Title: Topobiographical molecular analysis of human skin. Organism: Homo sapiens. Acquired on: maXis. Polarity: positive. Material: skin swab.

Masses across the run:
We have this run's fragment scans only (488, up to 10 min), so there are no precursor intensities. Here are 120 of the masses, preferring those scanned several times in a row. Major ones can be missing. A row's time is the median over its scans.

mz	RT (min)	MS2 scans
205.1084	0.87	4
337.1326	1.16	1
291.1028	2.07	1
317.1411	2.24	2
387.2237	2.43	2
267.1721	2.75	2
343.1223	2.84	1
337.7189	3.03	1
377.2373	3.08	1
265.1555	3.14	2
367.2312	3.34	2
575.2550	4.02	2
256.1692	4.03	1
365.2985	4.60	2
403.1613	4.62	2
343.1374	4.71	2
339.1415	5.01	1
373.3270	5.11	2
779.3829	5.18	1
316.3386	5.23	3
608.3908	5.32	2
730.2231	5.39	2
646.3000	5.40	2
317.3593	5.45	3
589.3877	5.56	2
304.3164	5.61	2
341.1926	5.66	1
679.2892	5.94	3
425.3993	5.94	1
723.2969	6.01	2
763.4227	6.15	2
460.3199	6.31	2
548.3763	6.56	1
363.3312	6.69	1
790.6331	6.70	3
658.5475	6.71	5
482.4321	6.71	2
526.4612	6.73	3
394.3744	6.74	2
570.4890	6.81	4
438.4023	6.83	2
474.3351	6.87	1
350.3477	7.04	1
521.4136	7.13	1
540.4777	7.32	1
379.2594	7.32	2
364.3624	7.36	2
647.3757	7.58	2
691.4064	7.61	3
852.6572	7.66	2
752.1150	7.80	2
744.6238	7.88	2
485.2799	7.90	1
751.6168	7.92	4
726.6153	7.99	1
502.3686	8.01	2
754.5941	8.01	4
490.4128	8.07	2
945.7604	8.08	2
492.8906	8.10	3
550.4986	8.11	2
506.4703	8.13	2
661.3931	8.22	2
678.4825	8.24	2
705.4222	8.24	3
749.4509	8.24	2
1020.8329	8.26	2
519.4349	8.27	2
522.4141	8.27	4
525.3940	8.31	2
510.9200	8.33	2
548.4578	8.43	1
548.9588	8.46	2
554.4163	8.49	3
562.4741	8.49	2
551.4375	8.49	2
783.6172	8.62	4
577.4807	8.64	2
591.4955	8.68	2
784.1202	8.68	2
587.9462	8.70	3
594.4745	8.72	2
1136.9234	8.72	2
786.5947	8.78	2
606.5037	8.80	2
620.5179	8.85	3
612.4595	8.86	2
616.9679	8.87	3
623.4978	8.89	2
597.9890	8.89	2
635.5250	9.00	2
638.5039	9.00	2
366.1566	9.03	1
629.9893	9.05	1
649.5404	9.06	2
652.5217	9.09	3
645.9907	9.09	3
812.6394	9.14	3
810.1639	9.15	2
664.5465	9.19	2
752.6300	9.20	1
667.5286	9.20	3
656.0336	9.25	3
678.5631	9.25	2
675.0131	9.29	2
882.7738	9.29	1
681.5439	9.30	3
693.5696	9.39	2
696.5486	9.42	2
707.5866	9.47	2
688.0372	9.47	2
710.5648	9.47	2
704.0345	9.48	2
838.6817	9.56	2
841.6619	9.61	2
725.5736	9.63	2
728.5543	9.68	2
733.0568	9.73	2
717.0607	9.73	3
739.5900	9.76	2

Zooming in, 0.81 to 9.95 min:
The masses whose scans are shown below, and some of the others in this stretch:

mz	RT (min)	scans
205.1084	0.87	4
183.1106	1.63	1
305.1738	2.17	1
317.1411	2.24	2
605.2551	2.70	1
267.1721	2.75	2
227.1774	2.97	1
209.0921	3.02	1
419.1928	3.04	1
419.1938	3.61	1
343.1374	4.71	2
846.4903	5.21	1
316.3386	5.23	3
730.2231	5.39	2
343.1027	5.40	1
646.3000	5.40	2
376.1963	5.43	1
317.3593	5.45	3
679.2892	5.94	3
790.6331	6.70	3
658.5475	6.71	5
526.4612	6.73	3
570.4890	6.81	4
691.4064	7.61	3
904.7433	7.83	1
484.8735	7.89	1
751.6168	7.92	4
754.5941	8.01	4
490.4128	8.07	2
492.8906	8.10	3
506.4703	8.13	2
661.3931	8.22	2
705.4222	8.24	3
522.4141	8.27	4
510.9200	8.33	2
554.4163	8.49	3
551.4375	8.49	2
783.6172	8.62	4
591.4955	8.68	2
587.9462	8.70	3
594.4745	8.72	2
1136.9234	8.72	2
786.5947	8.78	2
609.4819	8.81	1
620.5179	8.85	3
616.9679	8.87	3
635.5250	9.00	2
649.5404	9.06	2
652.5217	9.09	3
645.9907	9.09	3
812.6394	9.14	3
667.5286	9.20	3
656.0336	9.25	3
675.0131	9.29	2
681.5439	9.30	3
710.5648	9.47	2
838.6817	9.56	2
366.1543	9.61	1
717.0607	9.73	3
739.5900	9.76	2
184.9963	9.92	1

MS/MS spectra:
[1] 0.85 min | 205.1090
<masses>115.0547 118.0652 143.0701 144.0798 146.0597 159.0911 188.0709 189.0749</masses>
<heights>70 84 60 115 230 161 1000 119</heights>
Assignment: Tentative composition C10H13N4O+. This ion alone may not settle the call.

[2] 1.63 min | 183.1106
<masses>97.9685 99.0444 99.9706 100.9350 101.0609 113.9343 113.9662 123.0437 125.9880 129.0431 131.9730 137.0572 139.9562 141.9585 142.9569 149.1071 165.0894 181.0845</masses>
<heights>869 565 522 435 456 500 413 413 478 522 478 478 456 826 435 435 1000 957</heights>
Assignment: Tentative composition C9H15N2O2+. Possibly formed in the source.

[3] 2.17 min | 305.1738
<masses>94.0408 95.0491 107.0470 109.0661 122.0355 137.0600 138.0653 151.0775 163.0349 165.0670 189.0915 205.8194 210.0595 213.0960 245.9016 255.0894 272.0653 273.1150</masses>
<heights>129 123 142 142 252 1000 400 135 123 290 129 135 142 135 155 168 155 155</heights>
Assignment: Ion C18H25O4+, likely [M+H]+ of C18H24O4; structure open. A better scan would help confirm this. Estimated probability 0.73.
Peaks:
- m/z 95.0491 C6H7O+
- m/z 107.0470 C7H7O+ (loss of C11H18O3)
- m/z 137.0600 C8H9O2+ (loss of C10H16O2)
- m/z 165.0670 C13H9+
- m/z 189.0915 C12H13O2+ (loss of C6H12O2)

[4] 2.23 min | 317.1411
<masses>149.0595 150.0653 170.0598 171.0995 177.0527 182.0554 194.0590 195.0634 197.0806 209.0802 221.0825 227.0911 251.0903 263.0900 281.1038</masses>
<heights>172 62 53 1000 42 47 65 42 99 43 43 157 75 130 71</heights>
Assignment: Tentative composition C18H21O5+. A better scan would help confirm this. Estimated probability 0.68.
Peaks:
- m/z 149.0595 C9H9O2+ (loss of C9H12O3)
- m/z 171.0995 C9H15O3+ (loss of C9H6O2)
- m/z 177.0527 C10H9O3+ (loss of C8H12O2)
- m/z 195.0634 C10H11O4+ (loss of C8H10O)
- m/z 197.0806 C10H13O4+ (loss of C8H8O)
- m/z 209.0802 C11H13O4+ (loss of C7H8O)
- m/z 227.0911 C11H15O5+ (loss of C7H6)
- m/z 251.0903 C13H15O5+ (loss of C5H6)
- m/z 263.0900 C14H15O5+ (loss of C4H6)

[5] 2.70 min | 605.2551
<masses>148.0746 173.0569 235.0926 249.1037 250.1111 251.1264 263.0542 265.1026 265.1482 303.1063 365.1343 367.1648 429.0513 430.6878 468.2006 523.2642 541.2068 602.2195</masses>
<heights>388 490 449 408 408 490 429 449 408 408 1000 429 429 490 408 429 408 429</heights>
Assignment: Tentative composition C29H42NaO12+. This ion alone may not settle the call. Estimated probability 0.77.
Peaks:
- m/z 365.1343 C20H22NaO5+

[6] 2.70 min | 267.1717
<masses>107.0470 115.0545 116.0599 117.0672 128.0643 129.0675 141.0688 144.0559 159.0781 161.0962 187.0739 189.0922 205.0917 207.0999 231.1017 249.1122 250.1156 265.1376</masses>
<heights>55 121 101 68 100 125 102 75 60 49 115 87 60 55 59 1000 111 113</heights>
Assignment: Likely calcium adduct ion: CaC13H27N2O+. Estimated probability 0.50.

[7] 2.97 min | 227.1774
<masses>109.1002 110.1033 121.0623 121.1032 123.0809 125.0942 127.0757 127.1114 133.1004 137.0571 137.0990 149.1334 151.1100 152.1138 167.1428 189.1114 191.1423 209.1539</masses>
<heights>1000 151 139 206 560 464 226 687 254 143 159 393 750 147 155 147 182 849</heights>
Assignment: Tentative composition C12H23N2O2+. A better scan would help confirm this. Estimated probability 0.57.
Peaks:
- m/z 109.1002 C8H13+ (loss of C4H10N2O2)
- m/z 121.0623 C8H9O+
- m/z 123.0809 C8H11O+ (loss of C4H12N2O)
- m/z 125.0942 C8H13O+ (loss of C4H10N2O)
- m/z 127.0757 C7H11O2+ (loss of C5H12N2)
- m/z 127.1114 C8H15O+ (loss of C4H8N2O)
- m/z 133.1004 C10H13+
- m/z 149.1334 C11H17+ (loss of CH6N2O2)
- m/z 151.1100 C10H15O+ (loss of C2H8N2O)
- m/z 167.1428 C11H19O+ (loss of CH4N2O)

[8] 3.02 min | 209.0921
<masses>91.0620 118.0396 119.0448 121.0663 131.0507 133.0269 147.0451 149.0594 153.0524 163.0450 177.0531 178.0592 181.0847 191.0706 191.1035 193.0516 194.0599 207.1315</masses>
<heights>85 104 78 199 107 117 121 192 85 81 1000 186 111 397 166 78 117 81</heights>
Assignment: Tentative composition C10H13N2O3+. A better scan would help confirm this.

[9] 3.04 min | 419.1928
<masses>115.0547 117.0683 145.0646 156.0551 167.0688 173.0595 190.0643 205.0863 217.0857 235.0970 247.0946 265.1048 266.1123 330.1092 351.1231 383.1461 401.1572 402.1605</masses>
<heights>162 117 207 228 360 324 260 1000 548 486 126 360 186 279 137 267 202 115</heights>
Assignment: Likely metal adduct ion. Estimated probability 0.56.

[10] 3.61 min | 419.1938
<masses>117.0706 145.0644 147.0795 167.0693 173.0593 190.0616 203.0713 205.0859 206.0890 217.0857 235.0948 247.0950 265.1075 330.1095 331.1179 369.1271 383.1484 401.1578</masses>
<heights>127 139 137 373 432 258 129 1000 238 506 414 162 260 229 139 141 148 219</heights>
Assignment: Likely metal adduct ion. Estimated probability 0.56.

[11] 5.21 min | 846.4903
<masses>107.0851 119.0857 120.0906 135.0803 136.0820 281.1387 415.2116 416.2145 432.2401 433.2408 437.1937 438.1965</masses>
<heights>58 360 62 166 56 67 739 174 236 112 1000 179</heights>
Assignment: [2M+NH4]+ of C27H30N2O2; a weak lead is Asimadoline, CN(C(=O)C(c1ccccc1)c1ccccc1)C(CN1CCC(O)C1)c1ccccc1 or something close to it. This ion alone may not settle the call. Estimated probability 0.60.
Peaks:
- m/z 107.0851 C8H11+
- m/z 119.0857 C9H11+
- m/z 135.0803 C9H11O+
- m/z 281.1387 C16H17N4O+

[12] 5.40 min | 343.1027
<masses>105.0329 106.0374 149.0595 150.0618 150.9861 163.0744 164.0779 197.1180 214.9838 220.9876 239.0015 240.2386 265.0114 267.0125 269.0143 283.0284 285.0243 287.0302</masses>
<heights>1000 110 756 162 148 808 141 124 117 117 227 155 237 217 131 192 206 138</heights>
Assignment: Likely calcium adduct ion: CaC18H23O2S+. Estimated probability 0.55.

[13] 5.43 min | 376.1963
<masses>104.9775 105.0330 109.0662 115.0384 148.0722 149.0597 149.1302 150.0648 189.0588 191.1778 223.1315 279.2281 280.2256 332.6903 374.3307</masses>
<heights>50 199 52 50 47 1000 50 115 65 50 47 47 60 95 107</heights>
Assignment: Ion C17H30NO8+, likely [M+NH4]+ of C17H26O8; structure open. Estimated probability 0.82. Likely class: Benzene and substituted derivatives.
Ranked candidates for C17H26O8 [M+NH4]+:
- O=C(OCCOCCOCCOCCOCCOO)c1ccccc1 (in silico), p=0.11
- something else, p=0.89
Peaks:
- m/z 105.0330 C7H5O+
- m/z 115.0384 C5H7O3+
- m/z 149.0597 C9H9O2+
- m/z 149.1302 C11H17+
- m/z 191.1778 C14H23+ (loss of C3H7NO8)
- m/z 223.1315 C13H19O3+ (loss of C4H11NO5)

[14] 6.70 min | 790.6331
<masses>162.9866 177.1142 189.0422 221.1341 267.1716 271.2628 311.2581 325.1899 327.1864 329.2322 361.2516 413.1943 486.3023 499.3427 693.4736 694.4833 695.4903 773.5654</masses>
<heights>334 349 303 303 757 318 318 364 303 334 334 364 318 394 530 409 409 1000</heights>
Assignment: Tentative composition C44H89NO8P+.

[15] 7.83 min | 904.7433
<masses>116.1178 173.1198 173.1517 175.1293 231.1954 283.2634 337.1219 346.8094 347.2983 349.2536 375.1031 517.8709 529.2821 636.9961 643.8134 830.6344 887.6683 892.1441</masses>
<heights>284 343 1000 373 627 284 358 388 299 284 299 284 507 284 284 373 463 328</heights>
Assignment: Tentative composition C58H98NO6+. A better scan would help confirm this.

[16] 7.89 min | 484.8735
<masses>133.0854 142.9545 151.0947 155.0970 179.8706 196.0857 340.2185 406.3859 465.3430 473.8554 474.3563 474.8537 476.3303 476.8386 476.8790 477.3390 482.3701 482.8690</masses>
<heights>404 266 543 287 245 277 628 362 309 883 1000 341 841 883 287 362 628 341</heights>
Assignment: Likely inorganic or metal-containing ion. A better scan would help confirm this. Estimated probability 0.70.

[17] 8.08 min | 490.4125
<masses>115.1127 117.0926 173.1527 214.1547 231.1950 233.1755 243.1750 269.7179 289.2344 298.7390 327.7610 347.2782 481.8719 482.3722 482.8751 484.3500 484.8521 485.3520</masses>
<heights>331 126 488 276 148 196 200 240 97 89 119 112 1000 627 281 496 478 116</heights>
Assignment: Tentative composition C27H56NO6+. A better scan would help confirm this. Much of the strong signal is not assigned to this ion.

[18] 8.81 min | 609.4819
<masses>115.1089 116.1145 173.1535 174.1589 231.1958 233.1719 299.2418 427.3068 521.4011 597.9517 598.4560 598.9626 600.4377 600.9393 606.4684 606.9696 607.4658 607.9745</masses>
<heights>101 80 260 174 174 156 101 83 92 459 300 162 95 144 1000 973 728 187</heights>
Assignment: Tentative composition C35H65N2O6+. This ion alone may not settle the call.

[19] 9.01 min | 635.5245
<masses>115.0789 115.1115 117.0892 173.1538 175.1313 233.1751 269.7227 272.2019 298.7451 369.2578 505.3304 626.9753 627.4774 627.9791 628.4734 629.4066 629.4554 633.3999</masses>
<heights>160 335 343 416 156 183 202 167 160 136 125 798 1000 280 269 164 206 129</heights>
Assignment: Tentative composition C39H71O6+. A better scan would help confirm this.

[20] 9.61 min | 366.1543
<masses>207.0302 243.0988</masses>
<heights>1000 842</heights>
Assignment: Tentative composition C16H25NNaO7+. This ion alone may not settle the call.

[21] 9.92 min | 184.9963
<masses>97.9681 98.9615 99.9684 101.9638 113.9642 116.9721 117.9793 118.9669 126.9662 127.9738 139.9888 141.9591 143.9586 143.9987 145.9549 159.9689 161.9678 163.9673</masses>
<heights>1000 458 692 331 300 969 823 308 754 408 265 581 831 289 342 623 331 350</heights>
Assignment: Likely inorganic or metal-containing ion. Estimated probability 0.80.

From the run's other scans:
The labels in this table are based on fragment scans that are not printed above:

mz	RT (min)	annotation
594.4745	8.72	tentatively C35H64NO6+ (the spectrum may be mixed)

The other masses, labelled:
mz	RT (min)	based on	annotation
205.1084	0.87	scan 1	tentatively C10H13N4O+
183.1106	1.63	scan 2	tentatively C9H15N2O2+
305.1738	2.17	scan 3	probably C18H24O4 [M+H]+
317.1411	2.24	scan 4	tentatively C18H21O5+
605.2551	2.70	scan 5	tentatively C29H42NaO12+
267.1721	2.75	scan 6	probably a calcium adduct ion
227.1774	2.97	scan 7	tentatively C12H23N2O2+
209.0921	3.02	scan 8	tentatively C10H13N2O3+
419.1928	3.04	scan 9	probably a metal adduct ion
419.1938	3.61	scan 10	probably a metal adduct ion
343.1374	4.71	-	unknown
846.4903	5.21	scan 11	tentatively Asimadoline or an isomer, C27H30N2O2 [2M+NH4]+
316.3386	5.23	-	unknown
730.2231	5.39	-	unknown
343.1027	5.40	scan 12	probably a calcium adduct ion
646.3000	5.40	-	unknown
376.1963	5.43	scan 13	probably C17H26O8 [M+NH4]+
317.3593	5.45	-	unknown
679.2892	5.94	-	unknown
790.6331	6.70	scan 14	tentatively C44H89NO8P+, in a PEG-type series, so probably a contaminant
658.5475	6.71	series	probably an ethoxylated polymer, in a series with steps of C2H4O
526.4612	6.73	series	probably an ethoxylated polymer, in a series with steps of C2H4O
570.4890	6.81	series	probably an ethoxylated polymer, in a series with steps of C2H4O
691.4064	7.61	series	probably an ethoxylated polymer, in a series with steps of C2H4O
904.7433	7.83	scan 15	tentatively C58H98NO6+
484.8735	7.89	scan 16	probably an inorganic or metal-containing ion
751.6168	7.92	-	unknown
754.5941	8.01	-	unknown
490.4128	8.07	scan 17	tentatively C27H56NO6+ (the spectrum may be mixed)
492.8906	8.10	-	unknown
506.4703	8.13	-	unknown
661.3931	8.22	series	probably an ethoxylated polymer, in a series with steps of C2H4O
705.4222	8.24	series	probably an ethoxylated polymer, in a series with steps of C2H4O
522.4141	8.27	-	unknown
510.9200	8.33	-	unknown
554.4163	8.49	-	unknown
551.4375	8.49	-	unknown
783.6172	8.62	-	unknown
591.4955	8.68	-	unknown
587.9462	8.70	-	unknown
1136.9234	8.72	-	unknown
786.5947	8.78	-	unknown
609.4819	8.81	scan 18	tentatively C35H65N2O6+
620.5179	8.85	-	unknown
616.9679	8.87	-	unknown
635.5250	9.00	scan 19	tentatively C39H71O6+
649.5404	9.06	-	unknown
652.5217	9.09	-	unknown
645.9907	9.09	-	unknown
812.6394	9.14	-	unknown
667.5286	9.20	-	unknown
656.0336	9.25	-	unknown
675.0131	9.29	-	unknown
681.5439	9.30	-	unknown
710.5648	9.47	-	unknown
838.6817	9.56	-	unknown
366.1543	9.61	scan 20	tentatively C16H25NNaO7+
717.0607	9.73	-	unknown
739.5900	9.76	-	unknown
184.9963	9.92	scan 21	probably an inorganic or metal-containing ion